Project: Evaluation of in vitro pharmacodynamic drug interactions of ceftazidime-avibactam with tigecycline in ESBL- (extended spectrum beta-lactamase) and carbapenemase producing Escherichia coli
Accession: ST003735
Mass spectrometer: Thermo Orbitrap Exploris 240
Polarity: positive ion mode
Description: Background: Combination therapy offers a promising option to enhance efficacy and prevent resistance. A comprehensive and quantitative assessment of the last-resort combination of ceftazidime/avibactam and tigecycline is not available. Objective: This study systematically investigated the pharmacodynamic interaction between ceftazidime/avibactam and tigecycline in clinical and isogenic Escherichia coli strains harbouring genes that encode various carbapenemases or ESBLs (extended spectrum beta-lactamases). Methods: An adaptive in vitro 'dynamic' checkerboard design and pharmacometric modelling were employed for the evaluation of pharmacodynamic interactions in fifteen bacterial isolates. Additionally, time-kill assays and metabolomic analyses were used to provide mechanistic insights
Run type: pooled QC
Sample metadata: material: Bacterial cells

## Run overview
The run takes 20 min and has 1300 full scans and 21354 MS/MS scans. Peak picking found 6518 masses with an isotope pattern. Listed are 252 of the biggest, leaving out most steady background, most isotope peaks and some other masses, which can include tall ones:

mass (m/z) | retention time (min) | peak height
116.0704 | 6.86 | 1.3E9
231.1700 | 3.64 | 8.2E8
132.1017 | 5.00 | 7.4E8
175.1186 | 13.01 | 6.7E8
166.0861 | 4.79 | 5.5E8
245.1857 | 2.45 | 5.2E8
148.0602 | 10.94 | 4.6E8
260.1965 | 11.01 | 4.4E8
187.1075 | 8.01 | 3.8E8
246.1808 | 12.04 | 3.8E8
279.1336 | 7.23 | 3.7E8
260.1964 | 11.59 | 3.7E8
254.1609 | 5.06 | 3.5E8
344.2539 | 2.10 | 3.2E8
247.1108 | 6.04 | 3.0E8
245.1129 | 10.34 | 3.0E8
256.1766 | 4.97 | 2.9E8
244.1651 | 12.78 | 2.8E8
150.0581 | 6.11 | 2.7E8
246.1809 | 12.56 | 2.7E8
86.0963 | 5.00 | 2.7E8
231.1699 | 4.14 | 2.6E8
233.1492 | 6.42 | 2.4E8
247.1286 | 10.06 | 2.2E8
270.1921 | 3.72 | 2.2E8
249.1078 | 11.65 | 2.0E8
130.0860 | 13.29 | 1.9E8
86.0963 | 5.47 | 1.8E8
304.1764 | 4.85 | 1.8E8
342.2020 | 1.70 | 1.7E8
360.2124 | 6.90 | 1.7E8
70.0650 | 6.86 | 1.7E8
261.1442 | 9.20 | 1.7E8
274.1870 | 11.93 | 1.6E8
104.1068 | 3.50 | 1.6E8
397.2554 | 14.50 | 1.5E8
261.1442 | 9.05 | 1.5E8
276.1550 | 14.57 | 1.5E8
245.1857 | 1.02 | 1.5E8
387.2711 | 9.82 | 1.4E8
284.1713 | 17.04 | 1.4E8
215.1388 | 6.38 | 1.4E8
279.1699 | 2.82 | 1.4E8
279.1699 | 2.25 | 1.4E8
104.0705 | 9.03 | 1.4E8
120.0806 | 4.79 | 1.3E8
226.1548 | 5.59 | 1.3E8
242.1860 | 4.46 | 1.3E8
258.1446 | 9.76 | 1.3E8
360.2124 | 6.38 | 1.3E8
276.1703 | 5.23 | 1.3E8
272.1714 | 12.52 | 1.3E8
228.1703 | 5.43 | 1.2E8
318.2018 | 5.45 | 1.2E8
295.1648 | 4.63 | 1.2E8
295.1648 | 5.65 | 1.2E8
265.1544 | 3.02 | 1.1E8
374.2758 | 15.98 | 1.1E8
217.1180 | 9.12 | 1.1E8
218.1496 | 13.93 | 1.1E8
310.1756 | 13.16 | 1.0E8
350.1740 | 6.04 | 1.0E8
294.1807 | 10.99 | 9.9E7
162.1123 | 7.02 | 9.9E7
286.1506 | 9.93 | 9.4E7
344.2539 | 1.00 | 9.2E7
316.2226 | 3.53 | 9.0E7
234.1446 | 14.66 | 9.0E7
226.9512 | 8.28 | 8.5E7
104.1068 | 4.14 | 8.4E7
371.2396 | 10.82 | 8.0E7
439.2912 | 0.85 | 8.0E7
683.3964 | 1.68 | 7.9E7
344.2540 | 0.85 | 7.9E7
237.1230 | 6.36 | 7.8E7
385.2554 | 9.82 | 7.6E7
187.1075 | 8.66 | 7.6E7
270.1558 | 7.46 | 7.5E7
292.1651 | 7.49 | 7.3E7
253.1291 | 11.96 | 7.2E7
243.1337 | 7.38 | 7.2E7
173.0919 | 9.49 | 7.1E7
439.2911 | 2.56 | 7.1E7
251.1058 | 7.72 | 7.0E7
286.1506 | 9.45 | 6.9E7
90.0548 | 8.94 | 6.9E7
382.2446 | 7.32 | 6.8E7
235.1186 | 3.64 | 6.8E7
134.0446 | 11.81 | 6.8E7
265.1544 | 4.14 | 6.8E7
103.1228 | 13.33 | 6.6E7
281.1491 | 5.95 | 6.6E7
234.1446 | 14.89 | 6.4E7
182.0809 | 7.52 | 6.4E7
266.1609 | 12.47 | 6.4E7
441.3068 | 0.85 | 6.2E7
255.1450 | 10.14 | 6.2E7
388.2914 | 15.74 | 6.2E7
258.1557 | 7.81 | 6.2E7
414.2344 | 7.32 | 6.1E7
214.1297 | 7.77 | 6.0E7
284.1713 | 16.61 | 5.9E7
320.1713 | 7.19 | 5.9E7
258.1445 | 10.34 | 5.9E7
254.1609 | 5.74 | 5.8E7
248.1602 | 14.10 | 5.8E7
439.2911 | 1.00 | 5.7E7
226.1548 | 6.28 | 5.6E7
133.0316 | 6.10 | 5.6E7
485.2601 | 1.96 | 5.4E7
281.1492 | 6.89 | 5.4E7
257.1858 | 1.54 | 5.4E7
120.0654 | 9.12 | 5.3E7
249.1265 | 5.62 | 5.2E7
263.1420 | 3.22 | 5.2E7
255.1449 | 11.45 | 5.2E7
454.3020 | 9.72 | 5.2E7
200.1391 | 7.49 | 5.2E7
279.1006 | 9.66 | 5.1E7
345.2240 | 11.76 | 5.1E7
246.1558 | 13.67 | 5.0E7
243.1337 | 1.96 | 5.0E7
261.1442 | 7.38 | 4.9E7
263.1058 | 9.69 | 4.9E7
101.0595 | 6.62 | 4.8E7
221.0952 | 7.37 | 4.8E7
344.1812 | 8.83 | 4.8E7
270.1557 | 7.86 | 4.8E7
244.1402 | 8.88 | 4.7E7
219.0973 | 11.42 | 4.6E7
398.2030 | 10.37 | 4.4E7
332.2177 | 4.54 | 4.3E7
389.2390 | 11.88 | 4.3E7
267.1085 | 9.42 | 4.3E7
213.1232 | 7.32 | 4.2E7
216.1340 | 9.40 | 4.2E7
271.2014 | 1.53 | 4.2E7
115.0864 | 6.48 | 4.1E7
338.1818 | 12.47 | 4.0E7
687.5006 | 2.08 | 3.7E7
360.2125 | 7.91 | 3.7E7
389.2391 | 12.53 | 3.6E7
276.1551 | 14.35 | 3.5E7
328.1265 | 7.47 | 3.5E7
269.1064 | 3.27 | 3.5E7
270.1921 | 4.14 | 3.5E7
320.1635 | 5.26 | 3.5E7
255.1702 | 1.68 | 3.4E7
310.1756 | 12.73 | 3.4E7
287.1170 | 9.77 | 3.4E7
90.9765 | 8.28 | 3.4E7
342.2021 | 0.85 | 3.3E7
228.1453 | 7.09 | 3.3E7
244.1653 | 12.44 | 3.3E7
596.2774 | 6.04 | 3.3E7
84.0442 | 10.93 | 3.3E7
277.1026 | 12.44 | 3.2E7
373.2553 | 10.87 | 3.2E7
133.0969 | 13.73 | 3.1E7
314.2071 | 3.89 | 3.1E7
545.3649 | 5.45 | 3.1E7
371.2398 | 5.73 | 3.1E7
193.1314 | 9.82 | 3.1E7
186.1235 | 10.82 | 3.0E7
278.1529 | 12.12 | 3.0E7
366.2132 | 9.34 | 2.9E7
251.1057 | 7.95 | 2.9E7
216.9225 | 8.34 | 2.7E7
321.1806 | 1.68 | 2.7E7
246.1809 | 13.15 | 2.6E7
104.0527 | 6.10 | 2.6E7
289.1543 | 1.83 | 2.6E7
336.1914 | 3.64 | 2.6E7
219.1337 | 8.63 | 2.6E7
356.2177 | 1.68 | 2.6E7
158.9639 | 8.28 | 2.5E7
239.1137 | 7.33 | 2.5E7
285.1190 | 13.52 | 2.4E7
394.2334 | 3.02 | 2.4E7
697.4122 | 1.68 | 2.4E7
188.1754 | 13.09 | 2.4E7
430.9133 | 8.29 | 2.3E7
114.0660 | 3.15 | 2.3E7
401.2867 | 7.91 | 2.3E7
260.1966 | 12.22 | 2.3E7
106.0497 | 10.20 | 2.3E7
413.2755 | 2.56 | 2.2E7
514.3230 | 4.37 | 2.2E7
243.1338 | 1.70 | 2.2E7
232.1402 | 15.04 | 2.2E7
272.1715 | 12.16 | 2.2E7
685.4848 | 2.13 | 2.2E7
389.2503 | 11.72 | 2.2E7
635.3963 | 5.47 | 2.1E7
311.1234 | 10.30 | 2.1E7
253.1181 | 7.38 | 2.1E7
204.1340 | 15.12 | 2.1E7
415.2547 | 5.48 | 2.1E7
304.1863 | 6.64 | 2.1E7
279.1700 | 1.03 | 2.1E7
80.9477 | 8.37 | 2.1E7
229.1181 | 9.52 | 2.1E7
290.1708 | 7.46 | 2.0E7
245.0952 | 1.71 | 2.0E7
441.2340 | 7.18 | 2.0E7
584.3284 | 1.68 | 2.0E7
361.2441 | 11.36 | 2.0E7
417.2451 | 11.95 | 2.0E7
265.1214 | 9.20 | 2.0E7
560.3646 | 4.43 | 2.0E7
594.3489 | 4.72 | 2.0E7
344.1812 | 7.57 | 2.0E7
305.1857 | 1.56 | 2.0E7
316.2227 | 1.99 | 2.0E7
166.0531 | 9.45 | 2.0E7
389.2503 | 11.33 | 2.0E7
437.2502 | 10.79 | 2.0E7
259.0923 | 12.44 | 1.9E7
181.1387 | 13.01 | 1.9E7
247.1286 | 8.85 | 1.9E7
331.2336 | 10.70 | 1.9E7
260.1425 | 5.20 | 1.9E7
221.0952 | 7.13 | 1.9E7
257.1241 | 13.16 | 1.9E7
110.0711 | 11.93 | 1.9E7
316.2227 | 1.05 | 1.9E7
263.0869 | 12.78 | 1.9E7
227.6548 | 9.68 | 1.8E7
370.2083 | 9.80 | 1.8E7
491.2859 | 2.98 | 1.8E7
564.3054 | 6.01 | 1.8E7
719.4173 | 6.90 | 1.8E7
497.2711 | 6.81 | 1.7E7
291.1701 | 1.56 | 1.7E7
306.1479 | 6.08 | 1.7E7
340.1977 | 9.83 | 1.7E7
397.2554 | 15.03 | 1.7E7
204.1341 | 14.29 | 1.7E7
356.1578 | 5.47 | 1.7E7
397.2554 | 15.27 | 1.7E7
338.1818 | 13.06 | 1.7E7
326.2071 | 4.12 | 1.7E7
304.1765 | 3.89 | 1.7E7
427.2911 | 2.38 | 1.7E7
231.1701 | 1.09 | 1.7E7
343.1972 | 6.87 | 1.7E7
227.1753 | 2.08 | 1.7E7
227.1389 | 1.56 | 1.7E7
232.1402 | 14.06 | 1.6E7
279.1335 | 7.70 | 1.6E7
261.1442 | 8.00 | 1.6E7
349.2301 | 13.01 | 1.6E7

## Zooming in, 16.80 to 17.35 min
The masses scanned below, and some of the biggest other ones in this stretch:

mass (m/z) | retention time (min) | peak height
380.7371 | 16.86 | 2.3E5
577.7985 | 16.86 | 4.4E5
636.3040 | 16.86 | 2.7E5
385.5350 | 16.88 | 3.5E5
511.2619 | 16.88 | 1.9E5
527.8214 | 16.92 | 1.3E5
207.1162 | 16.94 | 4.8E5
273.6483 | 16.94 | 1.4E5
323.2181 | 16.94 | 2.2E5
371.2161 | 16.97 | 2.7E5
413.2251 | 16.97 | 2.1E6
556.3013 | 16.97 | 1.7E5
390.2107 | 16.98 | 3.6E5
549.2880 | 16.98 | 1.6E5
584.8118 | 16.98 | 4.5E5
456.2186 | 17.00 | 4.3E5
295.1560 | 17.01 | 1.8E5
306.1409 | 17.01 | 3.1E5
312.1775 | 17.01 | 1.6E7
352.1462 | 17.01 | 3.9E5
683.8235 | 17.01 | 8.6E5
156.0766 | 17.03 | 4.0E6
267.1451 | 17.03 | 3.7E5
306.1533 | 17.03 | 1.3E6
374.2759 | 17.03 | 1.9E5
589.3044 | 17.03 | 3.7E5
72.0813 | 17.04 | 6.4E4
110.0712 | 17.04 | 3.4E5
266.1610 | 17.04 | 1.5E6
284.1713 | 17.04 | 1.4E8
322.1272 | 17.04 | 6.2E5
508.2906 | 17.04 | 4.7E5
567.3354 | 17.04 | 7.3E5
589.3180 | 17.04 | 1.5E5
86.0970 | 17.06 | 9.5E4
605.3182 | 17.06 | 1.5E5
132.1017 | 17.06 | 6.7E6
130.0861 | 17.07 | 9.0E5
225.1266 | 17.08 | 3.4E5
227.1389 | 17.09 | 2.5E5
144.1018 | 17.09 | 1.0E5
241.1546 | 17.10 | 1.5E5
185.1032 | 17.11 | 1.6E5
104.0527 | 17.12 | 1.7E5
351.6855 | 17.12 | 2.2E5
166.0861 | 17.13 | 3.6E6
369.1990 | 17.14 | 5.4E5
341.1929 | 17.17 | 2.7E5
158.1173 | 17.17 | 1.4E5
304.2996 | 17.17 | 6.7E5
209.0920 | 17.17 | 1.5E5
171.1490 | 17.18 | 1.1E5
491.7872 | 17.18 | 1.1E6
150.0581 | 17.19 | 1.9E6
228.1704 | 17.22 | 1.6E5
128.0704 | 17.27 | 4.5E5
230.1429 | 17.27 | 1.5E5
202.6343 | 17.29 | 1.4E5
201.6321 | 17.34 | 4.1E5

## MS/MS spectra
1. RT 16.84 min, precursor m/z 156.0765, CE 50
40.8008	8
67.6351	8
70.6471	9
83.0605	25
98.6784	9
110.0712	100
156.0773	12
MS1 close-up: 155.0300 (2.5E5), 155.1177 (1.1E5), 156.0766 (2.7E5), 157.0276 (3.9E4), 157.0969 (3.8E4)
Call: Ion formula C6H10N3O2+; adduct and structure open. May be an in-source fragment.
Peak formulas, by exact mass: 156.0773 precursor; 110.0712 C5H8N3+; 83.0605 C4H7N2+

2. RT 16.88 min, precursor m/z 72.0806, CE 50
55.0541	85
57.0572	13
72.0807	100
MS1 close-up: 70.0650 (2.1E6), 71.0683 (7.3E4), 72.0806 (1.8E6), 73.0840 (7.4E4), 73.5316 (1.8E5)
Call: Ion formula C4H10N+; adduct and structure open. May be an in-source fragment.
Peak formulas, by exact mass: 72.0807 precursor; 55.0541 C4H7+

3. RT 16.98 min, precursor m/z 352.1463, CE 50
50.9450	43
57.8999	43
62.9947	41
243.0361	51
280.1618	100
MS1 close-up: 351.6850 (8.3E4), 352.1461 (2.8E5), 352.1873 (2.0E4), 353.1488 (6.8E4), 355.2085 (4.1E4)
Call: Best ion formula, uncertain: C17H20F2N3O3+.
Peak formulas, by exact mass: 280.1618 C15H20F2N3+
Possible structures for C17H19F2N3O3 [M+H]+ (probability): Lomefloxacin, CCn1cc(C(=O)O)c(=O)c2cc(F)c(N3CCNC(C)C3)c(F)c21: 43%; other: 57%

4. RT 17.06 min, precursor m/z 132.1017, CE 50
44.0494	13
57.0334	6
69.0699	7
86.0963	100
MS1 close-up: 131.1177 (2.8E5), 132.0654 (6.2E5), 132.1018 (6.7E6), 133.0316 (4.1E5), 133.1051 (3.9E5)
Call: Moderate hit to Leucine, CC(C)CC(N)C(=O)O; C6H13NO2 as [M+H]+. The formula is firmer than the structure. Could also be Norleucine (CCCCC(N)C(=O)O).
Peak formulas, by exact mass: 86.0963 C5H12N+; 69.0699 C5H9+; 44.0494 C2H6N+

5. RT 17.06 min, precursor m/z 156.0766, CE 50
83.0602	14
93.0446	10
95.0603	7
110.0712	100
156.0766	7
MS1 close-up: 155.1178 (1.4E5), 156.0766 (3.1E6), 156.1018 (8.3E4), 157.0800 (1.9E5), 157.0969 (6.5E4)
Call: Putatively histidine (C6H9N3O2, [M+H]+): NC(Cc1cnc[nH]1)C(=O)O Isomers are not excluded.
Peak formulas, by exact mass: 156.0766 precursor; 110.0712 C5H8N3+ histidine immonium; 95.0603 C5H7N2+; 93.0446 C5H5N2+; 83.0602 C4H7N2+

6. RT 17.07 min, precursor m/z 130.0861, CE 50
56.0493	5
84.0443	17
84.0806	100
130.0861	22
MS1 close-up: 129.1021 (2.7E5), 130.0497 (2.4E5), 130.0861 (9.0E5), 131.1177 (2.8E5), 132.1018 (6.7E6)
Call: Ion formula C6H12NO2+; adduct and structure open. Likely class: Carboxylic acids and derivatives.
Peak formulas, by exact mass: 130.0861 precursor; 84.0806 C5H10N+; 84.0443 C4H6NO+; 56.0493 C3H6N+

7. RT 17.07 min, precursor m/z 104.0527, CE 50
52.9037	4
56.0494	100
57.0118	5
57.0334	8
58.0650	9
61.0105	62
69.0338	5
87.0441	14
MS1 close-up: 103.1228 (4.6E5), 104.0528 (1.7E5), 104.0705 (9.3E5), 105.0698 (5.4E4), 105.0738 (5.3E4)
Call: Ion formula C4H10NS+; adduct and structure open. May be an in-source fragment.
Peak formulas, by exact mass: 61.0105 C2H5S+; 58.0650 C3H8N+; 56.0494 C3H6N+

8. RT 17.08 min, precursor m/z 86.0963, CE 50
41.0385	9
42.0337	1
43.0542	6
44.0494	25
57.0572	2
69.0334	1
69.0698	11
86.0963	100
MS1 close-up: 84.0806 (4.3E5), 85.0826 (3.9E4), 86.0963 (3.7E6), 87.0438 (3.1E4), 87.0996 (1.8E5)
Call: Ion formula C5H12N+; adduct and structure open.
Peak formulas, by exact mass: 86.0963 precursor; 69.0698 C5H9+; 44.0494 C2H6N+; 43.0542 C3H7+; 42.0337 C2H4N+; 41.0385 C3H5+

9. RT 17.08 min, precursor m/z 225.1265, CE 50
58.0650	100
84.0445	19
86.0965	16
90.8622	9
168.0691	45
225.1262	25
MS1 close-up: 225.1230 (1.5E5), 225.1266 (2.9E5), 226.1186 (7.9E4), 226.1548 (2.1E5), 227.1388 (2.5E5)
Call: Ion formula C8H21N2O3S+; adduct and structure open.
Peak formulas, by exact mass: 225.1262 precursor; 168.0691 C5H14NO3S+; 86.0965 C5H12N+; 84.0445 C4H6NO+; 58.0650 C3H8N+

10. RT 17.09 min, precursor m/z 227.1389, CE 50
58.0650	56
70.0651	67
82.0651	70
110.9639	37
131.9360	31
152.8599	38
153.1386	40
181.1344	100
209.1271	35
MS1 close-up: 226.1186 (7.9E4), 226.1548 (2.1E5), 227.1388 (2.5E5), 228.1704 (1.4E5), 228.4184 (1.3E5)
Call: Ion formula C11H19N2O3+; adduct and structure open. A better scan would help confirm this.

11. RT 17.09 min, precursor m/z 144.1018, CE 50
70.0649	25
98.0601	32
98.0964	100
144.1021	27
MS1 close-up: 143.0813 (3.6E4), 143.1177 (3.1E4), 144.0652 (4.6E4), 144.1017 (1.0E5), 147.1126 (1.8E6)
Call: Ion formula C7H14NO2+; adduct and structure open.
Peak formulas, by exact mass: 144.1021 precursor; 98.0964 C6H12N+; 98.0601 C5H8NO+; 70.0649 C4H8N+

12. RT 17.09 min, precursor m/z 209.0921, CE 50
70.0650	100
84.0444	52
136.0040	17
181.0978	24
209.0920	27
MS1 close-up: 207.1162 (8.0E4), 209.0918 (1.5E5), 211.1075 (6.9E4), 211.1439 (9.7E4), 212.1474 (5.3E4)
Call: Ion formula C10H13N2O3+; adduct and structure open. Likely class: Carboxylic acids and derivatives.
Peak formulas, by exact mass: 209.0920 precursor; 181.0978 C9H13N2O2+; 84.0444 C4H6NO+; 70.0650 C4H8N+
Possible structures (probability): 1,7-diazatricyclo[7.3.0.03,7]dodecane-2,6,8-trione, O=C1C2CCC(=O)N2C(=O)C2CCCN12 as [M+H]+: 21%; Cyclo(Pro-Glu), O=C(O)CCC1NC(=O)C2CCCN2C1=O as [M+H-H2O]+: 10%; PyroGlu-Pro, O=C1CCC(C(=O)N2CCCC2C(=O)O)N1 as [M+H-H2O]+: 6%; other: 63%

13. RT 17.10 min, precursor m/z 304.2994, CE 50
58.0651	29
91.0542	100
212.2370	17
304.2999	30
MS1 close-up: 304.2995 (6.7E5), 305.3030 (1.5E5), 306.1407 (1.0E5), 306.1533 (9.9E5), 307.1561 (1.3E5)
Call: [M]+ of C21H38N: Benzododecinium, CCCCCCCCCCCC[N+](C)(C)Cc1ccccc1, or an isomer much like it. Likely class: Benzene and substituted derivatives.
Peak formulas, by exact mass: 304.2999 precursor; 212.2370 C14H30N+; 91.0542 C7H7+; 58.0651 C3H8N+

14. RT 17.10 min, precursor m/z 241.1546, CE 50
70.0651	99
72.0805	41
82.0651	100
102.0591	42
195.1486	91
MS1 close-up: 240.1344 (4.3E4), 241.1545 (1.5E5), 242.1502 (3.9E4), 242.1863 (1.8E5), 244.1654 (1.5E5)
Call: C12H21N2O3+; most likely C12H20N2O3 as [M+H]+. No structure assigned. Likely class: Carboxylic acids and derivatives.
Peak formulas, by exact mass: 195.1486 C11H19N2O+; 82.0651 C5H8N+; 72.0805 C4H10N+; 70.0651 C4H8N+

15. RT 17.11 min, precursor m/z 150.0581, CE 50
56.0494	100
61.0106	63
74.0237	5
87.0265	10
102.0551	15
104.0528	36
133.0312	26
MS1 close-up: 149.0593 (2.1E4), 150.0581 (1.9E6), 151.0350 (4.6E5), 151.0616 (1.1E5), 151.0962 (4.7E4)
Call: [M+H]+ of Methionine (C5H11NO2S); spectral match. CSCCC(N)C(=O)O.
Peak formulas, by exact mass: 133.0312 C5H9O2S+; 104.0528 C4H10NS+; 102.0551 C4H8NO2+; 87.0265 C4H7S+; 74.0237 C2H4NO2+; 61.0106 C2H5S+; 56.0494 C3H6N+

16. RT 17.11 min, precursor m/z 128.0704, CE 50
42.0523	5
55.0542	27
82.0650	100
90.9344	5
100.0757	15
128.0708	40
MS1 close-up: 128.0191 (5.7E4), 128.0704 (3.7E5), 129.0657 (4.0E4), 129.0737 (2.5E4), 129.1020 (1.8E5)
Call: Ion formula C6H10NO2+; adduct and structure open.
Peak formulas, by exact mass: 128.0708 precursor; 100.0757 C5H10NO+; 82.0650 C5H8N+; 55.0542 C4H7+
Possible structures (probability): O=C(O)C1=NCCCC1 as [M+H]+: 31%; Isoguvacine, O=C(O)C1=CCNCC1 as [M+H]+: 7%; O=C(O)C1CCC(O)CN1 as [M+H-H2O]+: 4%; 4-Methylene-proline, C=C1CNC(C(=O)O)C1 as [M+H]+: 4%; other: 54%

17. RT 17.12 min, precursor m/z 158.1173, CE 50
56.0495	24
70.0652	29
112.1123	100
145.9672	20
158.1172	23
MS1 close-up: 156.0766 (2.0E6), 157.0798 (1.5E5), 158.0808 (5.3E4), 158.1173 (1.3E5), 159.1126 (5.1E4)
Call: C8H16NO2+; most likely C8H15NO2 as [M+H]+. No structure assigned. Likely class: Carboxylic acids and derivatives.
Peak formulas, by exact mass: 158.1172 precursor; 112.1123 C7H14N+; 70.0652 C4H8N+; 56.0495 C3H6N+

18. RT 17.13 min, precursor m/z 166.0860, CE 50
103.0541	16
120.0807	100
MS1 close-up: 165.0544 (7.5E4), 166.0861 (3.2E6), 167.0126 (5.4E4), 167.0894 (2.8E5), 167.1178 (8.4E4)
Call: Level 2: Phenylalanine | C9H11NO2 | [M+H]+ | NC(Cc1ccccc1)C(=O)O No standard was run, so an isomer is possible.
Peak formulas, by exact mass: 120.0807 C8H10N+; 103.0541 C8H7+

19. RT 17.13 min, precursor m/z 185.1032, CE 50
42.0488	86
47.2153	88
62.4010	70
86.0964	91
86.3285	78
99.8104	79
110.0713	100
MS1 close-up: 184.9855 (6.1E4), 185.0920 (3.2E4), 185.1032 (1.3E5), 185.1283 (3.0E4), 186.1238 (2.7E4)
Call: C7H13N4O2+; most likely C7H12N4O2 as [M+H]+. No structure assigned. Some main peaks are unassigned, so the spectrum may be mixed.

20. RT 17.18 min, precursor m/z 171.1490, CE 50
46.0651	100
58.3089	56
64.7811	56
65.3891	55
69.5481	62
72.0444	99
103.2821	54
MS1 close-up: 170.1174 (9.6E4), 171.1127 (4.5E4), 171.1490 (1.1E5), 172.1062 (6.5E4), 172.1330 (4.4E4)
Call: Ion formula C9H19N2O+; adduct and structure open. A better scan would help confirm this. Some main peaks are unassigned, so the spectrum may be mixed.

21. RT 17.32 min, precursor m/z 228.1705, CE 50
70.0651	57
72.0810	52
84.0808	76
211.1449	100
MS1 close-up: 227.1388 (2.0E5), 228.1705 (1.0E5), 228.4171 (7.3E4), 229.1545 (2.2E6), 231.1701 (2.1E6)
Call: Ion formula C11H22N3O2+; adduct and structure open.
Peak formulas, by exact mass: 211.1449 C11H19N2O2+; 84.0808 C5H10N+; 72.0810 C4H10N+; 70.0651 C4H8N+

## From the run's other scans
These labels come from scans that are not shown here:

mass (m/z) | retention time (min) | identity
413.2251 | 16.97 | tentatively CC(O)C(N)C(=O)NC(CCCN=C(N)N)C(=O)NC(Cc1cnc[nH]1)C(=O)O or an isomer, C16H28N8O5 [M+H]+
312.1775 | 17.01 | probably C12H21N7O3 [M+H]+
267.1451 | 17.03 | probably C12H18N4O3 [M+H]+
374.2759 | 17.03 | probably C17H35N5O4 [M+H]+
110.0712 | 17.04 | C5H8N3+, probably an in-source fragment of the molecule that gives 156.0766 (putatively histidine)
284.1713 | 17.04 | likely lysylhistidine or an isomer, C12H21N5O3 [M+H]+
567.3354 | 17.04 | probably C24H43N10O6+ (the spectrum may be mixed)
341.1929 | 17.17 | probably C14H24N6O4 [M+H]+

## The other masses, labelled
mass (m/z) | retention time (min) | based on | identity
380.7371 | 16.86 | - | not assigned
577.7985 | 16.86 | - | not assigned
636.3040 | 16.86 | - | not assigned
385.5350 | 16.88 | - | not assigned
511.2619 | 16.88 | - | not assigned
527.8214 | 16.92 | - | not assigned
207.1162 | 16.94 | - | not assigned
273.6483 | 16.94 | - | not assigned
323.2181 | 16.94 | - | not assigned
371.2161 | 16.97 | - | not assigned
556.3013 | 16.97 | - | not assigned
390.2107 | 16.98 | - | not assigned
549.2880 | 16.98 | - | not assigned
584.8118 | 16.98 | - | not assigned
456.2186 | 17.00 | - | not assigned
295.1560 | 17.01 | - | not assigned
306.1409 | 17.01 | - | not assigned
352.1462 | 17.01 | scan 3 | tentatively C17H20F2N3O3+
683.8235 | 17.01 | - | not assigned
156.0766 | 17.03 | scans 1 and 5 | putatively histidine, C6H9N3O2 [M+H]+
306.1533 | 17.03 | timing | probably [M+Na]+ of the molecule that gives 284.1713 (likely lysylhistidine or an isomer)
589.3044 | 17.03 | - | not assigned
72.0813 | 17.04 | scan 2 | C4H10N+
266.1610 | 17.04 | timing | probably [M+H-H2O]+ of the molecule that gives 284.1713 (likely lysylhistidine or an isomer)
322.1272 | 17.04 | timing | probably [M+K]+ of the molecule that gives 284.1713 (likely lysylhistidine or an isomer)
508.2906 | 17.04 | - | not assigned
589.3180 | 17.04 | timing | probably [2M+Na]+ of the molecule that gives 284.1713 (likely lysylhistidine or an isomer)
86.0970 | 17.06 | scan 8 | C5H12N+
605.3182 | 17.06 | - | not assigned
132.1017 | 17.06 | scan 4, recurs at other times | tentatively Leucine or an isomer, C6H13NO2 [M+H]+ (perhaps background, or a peak's tail)
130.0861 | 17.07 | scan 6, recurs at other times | C6H12NO2+ (perhaps background, or a peak's tail)
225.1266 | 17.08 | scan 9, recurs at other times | C8H21N2O3S+ (perhaps background, or a peak's tail)
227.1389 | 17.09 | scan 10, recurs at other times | probably C11H19N2O3+ (perhaps background, or a peak's tail)
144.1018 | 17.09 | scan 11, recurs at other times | C7H14NO2+ (perhaps background, or a peak's tail)
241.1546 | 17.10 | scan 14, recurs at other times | probably C12H20N2O3 [M+H]+ (perhaps background, or a peak's tail)
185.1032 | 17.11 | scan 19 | probably C7H12N4O2 [M+H]+ (the spectrum may be mixed)
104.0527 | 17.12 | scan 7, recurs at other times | C4H10NS+ (perhaps background, or a peak's tail)
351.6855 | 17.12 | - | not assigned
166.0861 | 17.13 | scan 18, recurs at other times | putatively Phenylalanine, C9H11NO2 [M+H]+ (perhaps background, or a peak's tail)
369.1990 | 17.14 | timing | probably [2M+H]+ of the molecule that gives 185.1032 (C7H12N4O2)
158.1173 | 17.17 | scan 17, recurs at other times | probably C8H15NO2 [M+H]+ (perhaps background, or a peak's tail)
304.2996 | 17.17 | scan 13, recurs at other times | Benzododecinium or an isomer, C21H38N [M]+, usually a lab contaminant (perhaps background, or a peak's tail)
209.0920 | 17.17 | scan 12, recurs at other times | C10H13N2O3+ (perhaps background, or a peak's tail)
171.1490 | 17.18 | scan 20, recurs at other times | probably C9H19N2O+ (the spectrum may be mixed) (perhaps background, or a peak's tail)
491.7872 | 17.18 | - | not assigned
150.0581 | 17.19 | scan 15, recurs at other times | putatively Methionine, C5H11NO2S [M+H]+ (perhaps background, or a peak's tail)
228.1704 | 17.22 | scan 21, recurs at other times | C11H22N3O2+ (perhaps background, or a peak's tail)
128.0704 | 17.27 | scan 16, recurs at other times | C6H10NO2+ (perhaps background, or a peak's tail)
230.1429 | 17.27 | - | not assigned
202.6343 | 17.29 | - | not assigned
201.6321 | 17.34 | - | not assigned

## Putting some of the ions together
- At 17.03 min, 2 masses probably come from one molecule, putatively histidine (C6H9N3O2): 156.0766 [M+H]+ and 110.0712 fragment.
- At 17.04 min, 5 masses probably come from one molecule, likely lysylhistidine or an isomer (C12H21N5O3): 284.1713 [M+H]+, 306.1533 [M+Na]+, 322.1272 [M+K]+, 266.1610 [M+H-H2O]+ and 589.3180 [2M+Na]+.
- At 17.11 min, 2 masses probably come from one molecule, C7H12N4O2: 185.1032 [M+H]+ and 369.1990 [2M+H]+.